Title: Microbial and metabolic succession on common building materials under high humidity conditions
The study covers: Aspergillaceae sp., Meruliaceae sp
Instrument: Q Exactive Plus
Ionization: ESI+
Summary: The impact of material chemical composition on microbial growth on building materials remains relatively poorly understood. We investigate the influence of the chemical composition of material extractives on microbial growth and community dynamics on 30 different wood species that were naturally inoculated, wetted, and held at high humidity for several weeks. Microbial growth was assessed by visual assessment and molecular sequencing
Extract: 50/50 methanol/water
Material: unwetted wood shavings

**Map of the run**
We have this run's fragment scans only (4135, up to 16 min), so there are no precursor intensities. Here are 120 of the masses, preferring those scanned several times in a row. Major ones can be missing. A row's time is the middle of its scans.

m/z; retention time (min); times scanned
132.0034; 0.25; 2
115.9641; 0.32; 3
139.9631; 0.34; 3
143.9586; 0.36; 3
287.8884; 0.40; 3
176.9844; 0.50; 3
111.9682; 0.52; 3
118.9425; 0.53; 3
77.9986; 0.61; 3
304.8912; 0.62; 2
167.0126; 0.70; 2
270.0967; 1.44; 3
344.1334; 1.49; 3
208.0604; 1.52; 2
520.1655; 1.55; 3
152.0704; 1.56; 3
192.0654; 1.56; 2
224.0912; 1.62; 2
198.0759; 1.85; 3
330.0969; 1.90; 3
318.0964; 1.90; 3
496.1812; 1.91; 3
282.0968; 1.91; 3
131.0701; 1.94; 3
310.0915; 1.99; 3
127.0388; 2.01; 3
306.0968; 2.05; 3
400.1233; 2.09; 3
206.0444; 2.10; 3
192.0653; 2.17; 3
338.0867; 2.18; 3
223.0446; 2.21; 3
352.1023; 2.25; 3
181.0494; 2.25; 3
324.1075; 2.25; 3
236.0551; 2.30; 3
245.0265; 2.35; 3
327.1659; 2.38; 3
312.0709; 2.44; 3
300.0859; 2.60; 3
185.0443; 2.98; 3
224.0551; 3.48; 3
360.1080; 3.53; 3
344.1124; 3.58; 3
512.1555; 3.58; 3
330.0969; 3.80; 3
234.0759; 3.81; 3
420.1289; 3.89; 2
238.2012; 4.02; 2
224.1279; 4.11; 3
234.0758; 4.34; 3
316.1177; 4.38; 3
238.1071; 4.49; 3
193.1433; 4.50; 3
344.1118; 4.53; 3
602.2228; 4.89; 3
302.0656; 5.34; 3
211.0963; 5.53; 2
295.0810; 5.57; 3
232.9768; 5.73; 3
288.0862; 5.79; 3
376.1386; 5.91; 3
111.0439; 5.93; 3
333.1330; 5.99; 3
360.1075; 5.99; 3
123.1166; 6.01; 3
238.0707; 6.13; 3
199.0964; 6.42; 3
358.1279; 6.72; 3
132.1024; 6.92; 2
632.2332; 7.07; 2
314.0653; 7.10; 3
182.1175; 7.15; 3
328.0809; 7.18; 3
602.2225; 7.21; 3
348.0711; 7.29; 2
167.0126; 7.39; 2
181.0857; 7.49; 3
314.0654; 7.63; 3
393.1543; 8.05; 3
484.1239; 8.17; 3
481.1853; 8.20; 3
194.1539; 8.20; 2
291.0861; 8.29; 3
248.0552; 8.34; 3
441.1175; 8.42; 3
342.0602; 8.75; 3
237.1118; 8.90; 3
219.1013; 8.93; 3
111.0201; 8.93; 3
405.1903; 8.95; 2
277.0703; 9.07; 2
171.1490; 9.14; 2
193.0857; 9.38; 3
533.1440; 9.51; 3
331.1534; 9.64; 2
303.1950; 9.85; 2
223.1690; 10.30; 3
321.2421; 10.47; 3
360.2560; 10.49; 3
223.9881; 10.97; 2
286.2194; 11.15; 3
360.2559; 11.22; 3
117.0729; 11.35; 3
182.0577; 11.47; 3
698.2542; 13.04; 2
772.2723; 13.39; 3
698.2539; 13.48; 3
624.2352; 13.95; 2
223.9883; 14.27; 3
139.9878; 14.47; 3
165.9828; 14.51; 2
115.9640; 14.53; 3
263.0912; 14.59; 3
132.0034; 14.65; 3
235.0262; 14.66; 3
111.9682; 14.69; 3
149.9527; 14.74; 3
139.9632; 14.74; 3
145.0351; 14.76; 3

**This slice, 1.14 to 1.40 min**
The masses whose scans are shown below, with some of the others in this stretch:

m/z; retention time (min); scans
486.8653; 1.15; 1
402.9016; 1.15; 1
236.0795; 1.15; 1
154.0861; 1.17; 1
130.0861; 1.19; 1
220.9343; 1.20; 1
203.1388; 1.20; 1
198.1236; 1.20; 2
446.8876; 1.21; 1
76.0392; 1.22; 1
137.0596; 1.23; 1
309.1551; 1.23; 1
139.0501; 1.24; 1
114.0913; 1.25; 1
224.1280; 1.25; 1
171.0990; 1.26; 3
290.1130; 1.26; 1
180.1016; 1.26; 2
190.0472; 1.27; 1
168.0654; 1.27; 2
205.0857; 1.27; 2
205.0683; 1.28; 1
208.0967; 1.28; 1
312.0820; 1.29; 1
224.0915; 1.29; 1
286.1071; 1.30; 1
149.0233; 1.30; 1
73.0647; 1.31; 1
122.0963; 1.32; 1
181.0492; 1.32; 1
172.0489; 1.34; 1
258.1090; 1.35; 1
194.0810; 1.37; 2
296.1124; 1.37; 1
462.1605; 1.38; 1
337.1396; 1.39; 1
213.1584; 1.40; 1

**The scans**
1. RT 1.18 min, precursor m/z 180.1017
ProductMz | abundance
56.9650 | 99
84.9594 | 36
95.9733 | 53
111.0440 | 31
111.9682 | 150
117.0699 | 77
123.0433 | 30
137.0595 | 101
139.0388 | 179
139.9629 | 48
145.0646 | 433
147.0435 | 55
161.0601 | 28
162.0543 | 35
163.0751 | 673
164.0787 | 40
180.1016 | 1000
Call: Composition C10H14NO2+; not identified further. Estimated probability 1.00. Likely class: Tetrahydroisoquinolines.
Annotated peaks: 180.1016 C10H14NO2+ (precursor) | 163.0751 C10H11O2+ (NH3 lost) | 145.0646 C10H9O+ (H2O + NH3 lost) | 137.0595 C8H9O2+ (C2H5N lost) | 123.0433 C7H7O2+ (C3H7N lost) | 117.0699 C9H9+ (CH5NO2 lost) | 111.0440 C6H7O2+ (C4H7N lost)

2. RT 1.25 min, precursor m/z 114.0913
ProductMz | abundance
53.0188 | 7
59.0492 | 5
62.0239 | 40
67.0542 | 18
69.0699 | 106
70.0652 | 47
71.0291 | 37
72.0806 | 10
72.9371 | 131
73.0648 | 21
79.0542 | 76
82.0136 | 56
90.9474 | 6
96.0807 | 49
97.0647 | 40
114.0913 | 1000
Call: Composition C6H12NO+; not identified further. Estimated probability 1.00.
Structure candidates, most likely first: Aminocaproic acid, NCCCCCC(=O)O as [M+H-H2O]+: 0.25 | Caprolactam, OC1=NCCCCC1 as [M+H]+: 0.12 | not listed: 0.63
Annotated peaks: 114.0913 C6H12NO+ (precursor) | 97.0647 C6H9O+ (NH3 lost) | 96.0807 C6H10N+ (H2O lost) | 79.0542 C6H7+ (H2O + NH3 lost) | 73.0648 C4H9O+ (C2H3N lost) | 72.0806 C4H10N+ (C2H2O lost) | 70.0652 C4H8N+ (C2H4O lost) | 69.0699 C5H9+ (CH3NO lost) | 67.0542 C5H7+ (CH5NO lost) | 59.0492 C3H7O+ (C3H5N lost)

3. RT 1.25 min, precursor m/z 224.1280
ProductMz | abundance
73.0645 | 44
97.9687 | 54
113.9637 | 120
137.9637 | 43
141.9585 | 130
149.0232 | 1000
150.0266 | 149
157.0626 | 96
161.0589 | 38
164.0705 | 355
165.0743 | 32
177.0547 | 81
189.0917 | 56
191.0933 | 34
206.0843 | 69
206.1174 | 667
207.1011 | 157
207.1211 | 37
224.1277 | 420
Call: Best ion formula, uncertain: C12H18NO3+.

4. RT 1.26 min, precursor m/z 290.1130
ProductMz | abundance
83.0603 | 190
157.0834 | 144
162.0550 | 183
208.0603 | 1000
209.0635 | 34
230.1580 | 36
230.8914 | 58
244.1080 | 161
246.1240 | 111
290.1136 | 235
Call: Ion C14H16N3O4+, likely [M+H]+ of C14H15N3O4; structure open. Estimated probability 0.96.
Annotated peaks: 290.1136 C14H16N3O4+ (precursor) | 246.1240 C13H16N3O2+ (CO2 lost) | 244.1080 C13H14N3O2+ (CH2O2 lost) | 208.0603 C10H10NO4+ (C4H6N2 lost) | 162.0550 C9H8NO2+ (C5H8N2O2 lost) | 83.0603 C4H7N2+

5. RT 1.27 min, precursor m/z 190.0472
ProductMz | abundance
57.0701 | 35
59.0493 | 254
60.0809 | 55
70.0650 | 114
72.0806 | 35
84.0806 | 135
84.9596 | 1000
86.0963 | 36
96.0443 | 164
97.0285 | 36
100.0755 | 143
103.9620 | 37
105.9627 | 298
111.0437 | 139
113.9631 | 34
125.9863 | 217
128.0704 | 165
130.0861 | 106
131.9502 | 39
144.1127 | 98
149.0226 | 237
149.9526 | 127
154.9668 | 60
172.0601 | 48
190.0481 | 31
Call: Composition C8H9NNaO3+; not identified further. This ion alone may not settle the call. Some main peaks are unassigned, so the spectrum may be mixed.

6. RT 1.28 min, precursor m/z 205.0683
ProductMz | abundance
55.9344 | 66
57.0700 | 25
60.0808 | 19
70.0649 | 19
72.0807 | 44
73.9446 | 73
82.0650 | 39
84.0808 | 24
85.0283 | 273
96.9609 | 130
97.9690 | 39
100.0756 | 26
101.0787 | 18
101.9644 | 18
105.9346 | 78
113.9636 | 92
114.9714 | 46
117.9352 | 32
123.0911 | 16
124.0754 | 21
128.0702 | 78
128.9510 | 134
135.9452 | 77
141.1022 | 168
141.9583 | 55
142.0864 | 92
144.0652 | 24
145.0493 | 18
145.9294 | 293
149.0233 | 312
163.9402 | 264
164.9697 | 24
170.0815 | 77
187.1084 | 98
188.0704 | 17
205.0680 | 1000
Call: Best ion formula, uncertain: C6H14NaO6+. Some main peaks are unassigned, so the spectrum may be mixed.

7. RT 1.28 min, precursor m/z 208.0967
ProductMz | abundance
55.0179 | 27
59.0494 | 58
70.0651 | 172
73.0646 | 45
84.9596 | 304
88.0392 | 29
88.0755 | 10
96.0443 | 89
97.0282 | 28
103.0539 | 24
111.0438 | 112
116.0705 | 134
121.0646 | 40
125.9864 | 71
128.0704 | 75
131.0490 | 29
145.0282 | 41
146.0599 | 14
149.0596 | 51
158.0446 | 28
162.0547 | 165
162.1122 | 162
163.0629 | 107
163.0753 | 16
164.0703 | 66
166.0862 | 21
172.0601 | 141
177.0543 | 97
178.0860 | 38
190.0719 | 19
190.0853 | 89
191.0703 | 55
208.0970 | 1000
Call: Composition C11H14NO3+; not identified further. Estimated probability 1.00.
Structure candidates, most likely first: Etilevodopa, CCOC(=O)C(N)Cc1ccc(O)c(O)c1 as [M+H-H2O]+: 0.16 | Hydrastinine, CN1CCc2cc3c(cc2C1O)OCO3 as [M+H]+: 0.07 | not listed: 0.77
Annotated peaks: 208.0970 C11H14NO3+ (precursor) | 191.0703 C11H11O3+ (NH3 lost) | 190.0853 C11H12NO2+ (H2O lost) | 178.0860 C10H12NO2+ (CH2O lost) | 177.0543 C10H9O3+ (CH5N lost) | 166.0862 C9H12NO2+ (C2H2O lost) | 164.0703 C9H10NO2+ (C2H4O lost) | 163.0753 C10H11O2+ (CH3NO lost) | 163.0629 C9H9NO2+• | 162.0547 C9H8NO2+ (C2H6O lost) | 149.0596 C9H9O2+ (C2H5NO lost) | 146.0599 C9H8NO+ (C2H6O2 lost) | 145.0282 C9H5O2+ | 131.0490 C9H7O+ (C2H7NO2 lost) | 128.0704 C6H10NO2+ (C5H4O lost) | 121.0646 C8H9O+ (C3H5NO2 lost) | 116.0705 C5H10NO2+ (C6H4O lost) | 111.0438 C6H7O2+ (C5H7NO lost) | 103.0539 C8H7+ (C3H7NO3 lost) | 97.0282 C5H5O2+ (C6H9NO lost) | 96.0443 C5H6NO+ (C6H8O2 lost) | 88.0392 C3H6NO2+ (C8H8O lost) | 73.0646 C4H9O+ (C7H5NO2 lost) | 70.0651 C4H8N+ (C7H6O3 lost) | 59.0494 C3H7O+ (C8H7NO2 lost) | 55.0179 C3H3O+ (C8H11NO2 lost)

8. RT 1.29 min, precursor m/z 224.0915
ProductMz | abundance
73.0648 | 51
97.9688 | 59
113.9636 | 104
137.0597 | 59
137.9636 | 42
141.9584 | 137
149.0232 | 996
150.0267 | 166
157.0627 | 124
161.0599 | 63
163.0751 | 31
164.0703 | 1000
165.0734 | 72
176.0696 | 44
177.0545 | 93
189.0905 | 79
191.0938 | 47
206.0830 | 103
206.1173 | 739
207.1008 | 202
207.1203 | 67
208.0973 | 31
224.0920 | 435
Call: Ion C11H14NO4+, likely [M+H]+ of C11H13NO4; structure open. Estimated probability 0.84.
Structure candidates for C11H13NO4 [M+H]+, most likely first: O=C(O)CC1NCCc2cc(O)c(O)cc21 (in silico): 0.08 | CC1(C(=O)O)NCCc2cc(O)c(O)cc21: 0.04 | not listed: 0.88
Annotated peaks: 224.0920 C11H14NO4+ (precursor) | 177.0545 C10H9O3+ (CH5NO lost) | 176.0696 C10H10NO2+ (CH4O2 lost) | 164.0703 C9H10NO2+ (C2H4O2 lost) | 161.0599 C10H9O2+ (CH5NO2 lost) | 149.0232 C8H5O3+ (C3H9NO lost) | 137.0597 C8H9O2+ (C3H5NO2 lost) | 73.0648 C4H9O+ (C7H5NO3 lost)

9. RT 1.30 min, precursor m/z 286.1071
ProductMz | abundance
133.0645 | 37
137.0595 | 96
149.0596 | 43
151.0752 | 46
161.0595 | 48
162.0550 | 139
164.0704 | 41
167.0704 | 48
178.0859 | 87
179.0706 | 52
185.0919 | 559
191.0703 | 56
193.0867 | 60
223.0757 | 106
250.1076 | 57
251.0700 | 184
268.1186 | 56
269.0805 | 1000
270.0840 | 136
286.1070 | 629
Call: [M+H]+ of C16H15NO4; a weak lead is Oc1cc2c(cc1O)C1Cc3cc(O)c(O)cc3C(C2)N1 or something close to it. Estimated probability 0.51.
Structure candidates for C16H15NO4 [M+H]+, most likely first: Oc1cc2c(cc1O)C1Cc3cc(O)c(O)cc3C(C2)N1: 0.28 | not listed: 0.72
Annotated peaks: 286.1070 C16H16NO4+ (precursor) | 269.0805 C16H13O4+ (NH3 lost) | 251.0700 C16H11O3+ (H2O + NH3 lost) | 223.0757 C15H11O2+ (CH5NO2 lost) | 191.0703 C11H11O3+ (C5H5NO lost) | 179.0706 C10H11O3+ (C6H5NO lost) | 178.0859 C10H12NO2+ (C6H4O2 lost) | 167.0704 C9H11O3+ (C7H5NO lost) | 164.0704 C9H10NO2+ (C7H6O2 lost) | 162.0550 C9H8NO2+ (C7H8O2 lost) | 161.0595 C10H9O2+ (C6H7NO2 lost) | 151.0752 C9H11O2+ (C7H5NO2 lost) | 149.0596 C9H9O2+ (C7H7NO2 lost) | 137.0595 C8H9O2+ (C8H7NO2 lost)

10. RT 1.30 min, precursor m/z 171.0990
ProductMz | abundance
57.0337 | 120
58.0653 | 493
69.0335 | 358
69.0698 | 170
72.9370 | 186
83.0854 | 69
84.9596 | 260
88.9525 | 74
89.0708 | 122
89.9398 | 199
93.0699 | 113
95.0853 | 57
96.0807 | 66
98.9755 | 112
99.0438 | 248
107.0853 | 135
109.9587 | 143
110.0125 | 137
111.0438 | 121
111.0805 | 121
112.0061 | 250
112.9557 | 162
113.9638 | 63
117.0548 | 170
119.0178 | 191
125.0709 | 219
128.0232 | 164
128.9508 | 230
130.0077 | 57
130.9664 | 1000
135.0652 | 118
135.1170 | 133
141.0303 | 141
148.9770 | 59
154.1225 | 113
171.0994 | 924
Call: Best ion formula, uncertain: C7H16NaO3+. This ion alone may not settle the call. Some main peaks are unassigned, so the spectrum may be mixed.

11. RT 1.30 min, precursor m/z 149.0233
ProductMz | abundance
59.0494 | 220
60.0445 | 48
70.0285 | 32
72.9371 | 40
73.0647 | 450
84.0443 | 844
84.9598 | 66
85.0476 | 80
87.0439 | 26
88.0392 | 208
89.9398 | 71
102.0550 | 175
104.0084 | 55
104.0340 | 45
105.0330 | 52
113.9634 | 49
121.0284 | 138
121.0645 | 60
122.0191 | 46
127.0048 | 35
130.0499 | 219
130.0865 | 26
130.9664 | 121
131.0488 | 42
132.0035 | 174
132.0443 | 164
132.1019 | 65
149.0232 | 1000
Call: Best ion formula, uncertain: C8H5O3+. Some main peaks are unassigned, so the spectrum may be mixed.

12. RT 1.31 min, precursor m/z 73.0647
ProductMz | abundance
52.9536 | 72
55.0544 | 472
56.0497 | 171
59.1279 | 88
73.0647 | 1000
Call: Ion C4H9O+, likely [M+H]+ of C4H8O; structure open. Estimated probability 0.84. Likely class: Organooxygen compounds.
Structure candidates for C4H8O [M+H]+, most likely first: 2-methylpropanal, CC(C)C=O: 0.38 | Butanone, CCC(C)=O: 0.13 | Butanal, CCCC=O: 0.10 | not listed: 0.39
Annotated peaks: 73.0647 C4H9O+ (precursor) | 55.0544 C4H7+ (H2O lost)

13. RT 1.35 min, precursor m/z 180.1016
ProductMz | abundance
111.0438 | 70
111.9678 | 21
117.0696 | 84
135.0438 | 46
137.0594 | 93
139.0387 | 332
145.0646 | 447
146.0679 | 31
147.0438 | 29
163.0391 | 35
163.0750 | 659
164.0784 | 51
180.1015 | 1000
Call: Composition C10H14NO2+; not identified further. Estimated probability 1.00. Likely class: Tetrahydroisoquinolines.
Annotated peaks: 180.1015 C10H14NO2+ (precursor) | 163.0750 C10H11O2+ (NH3 lost) | 145.0646 C10H9O+ (H2O + NH3 lost) | 137.0594 C8H9O2+ (C2H5N lost) | 135.0438 C8H7O2+ (C2H7N lost) | 117.0696 C9H9+ (CH5NO2 lost) | 111.0438 C6H7O2+ (C4H7N lost)

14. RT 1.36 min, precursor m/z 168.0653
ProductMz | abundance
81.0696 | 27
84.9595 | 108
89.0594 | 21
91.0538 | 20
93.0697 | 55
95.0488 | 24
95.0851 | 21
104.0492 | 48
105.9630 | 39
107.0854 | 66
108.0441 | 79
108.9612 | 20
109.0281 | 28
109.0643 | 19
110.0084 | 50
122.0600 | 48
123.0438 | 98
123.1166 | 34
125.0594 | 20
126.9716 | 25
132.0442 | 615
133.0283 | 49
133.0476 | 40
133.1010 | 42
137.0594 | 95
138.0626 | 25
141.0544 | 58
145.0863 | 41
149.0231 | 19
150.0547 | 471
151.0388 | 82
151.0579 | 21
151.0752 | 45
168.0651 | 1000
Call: Composition C8H10NO3+; not identified further. Estimated probability 0.99.
Annotated peaks: 168.0651 C8H10NO3+ (precursor) | 151.0388 C8H7O3+ (NH3 lost) | 150.0547 C8H8NO2+ (H2O lost) | 141.0544 C7H9O3+ (HCN lost) | 133.0283 C8H5O2+ (H2O + NH3 lost) | 132.0442 C8H6NO+ (2 H2O lost) | 123.0438 C7H7O2+ (CH3NO lost) | 122.0600 C7H8NO+ (CH2O2 lost) | 109.0281 C6H5O2+ (C2H5NO lost) | 108.0441 C6H6NO+ (C2H4O2 lost) | 104.0492 C7H6N+ (CH2O2 + H2O lost) | 93.0697 C7H9+ (CHNO3 lost) | 81.0696 C6H9+ (C2HNO3 lost)

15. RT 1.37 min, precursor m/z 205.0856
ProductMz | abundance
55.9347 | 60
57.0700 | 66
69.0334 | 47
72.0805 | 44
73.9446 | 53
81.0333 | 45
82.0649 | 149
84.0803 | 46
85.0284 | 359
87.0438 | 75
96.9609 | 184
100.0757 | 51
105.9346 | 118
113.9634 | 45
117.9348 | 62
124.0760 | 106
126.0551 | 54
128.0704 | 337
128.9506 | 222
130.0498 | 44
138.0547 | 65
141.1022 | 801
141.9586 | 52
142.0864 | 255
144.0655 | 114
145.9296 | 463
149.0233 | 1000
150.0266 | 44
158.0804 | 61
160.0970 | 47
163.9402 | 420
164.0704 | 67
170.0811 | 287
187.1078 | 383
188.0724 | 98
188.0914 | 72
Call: Best ion formula, uncertain: C12H13O3+. Some main peaks are unassigned, so the spectrum may be mixed.

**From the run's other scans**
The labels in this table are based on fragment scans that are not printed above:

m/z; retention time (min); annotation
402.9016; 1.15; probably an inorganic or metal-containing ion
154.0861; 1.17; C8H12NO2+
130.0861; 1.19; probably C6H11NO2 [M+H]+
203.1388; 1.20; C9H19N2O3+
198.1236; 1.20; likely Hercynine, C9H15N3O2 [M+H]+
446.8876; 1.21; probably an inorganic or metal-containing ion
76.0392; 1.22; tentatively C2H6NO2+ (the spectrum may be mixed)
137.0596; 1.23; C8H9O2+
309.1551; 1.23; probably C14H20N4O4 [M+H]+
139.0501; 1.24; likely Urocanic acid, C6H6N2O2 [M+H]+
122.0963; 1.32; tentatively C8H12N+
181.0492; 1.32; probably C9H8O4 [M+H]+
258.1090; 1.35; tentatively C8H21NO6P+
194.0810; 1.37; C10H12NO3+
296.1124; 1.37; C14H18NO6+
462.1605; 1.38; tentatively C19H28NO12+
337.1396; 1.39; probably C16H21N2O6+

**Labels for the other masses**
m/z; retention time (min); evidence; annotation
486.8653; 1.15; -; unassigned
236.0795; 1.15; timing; probably [M+K]+ of the molecule that gives 198.1236 (likely Hercynine)
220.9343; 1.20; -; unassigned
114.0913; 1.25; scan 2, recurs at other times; C6H12NO+ (perhaps background, or a peak's tail)
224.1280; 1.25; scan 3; tentatively C12H18NO3+
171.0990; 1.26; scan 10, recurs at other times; tentatively C7H16NaO3+ (the spectrum may be mixed) (perhaps background, or a peak's tail)
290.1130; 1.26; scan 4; probably C14H15N3O4 [M+H]+
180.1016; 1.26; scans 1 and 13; C10H14NO2+
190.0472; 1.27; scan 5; probably C8H9NNaO3+ (the spectrum may be mixed)
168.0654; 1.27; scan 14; C8H10NO3+
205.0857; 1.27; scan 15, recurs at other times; tentatively C12H13O3+ (the spectrum may be mixed) (perhaps background, or a peak's tail)
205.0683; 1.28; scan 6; tentatively C6H14NaO6+ (the spectrum may be mixed)
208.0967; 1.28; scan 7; C11H14NO3+
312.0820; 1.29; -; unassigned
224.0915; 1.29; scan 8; probably C11H13NO4 [M+H]+
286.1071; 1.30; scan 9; tentatively Oc1cc2c(cc1O)C1Cc3cc(O)c(O)cc3C(C2)N1 or an isomer, C16H15NO4 [M+H]+
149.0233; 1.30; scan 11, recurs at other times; tentatively C8H5O3+ (the spectrum may be mixed) (perhaps background, or a peak's tail)
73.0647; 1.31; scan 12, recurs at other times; probably C4H8O [M+H]+ (perhaps background, or a peak's tail)
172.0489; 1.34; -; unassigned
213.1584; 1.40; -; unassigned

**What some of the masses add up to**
- At 1.20 min, 2 masses probably come from one molecule, likely Hercynine (C9H15N3O2): 198.1236 [M+H]+ and 236.0795 [M+K]+.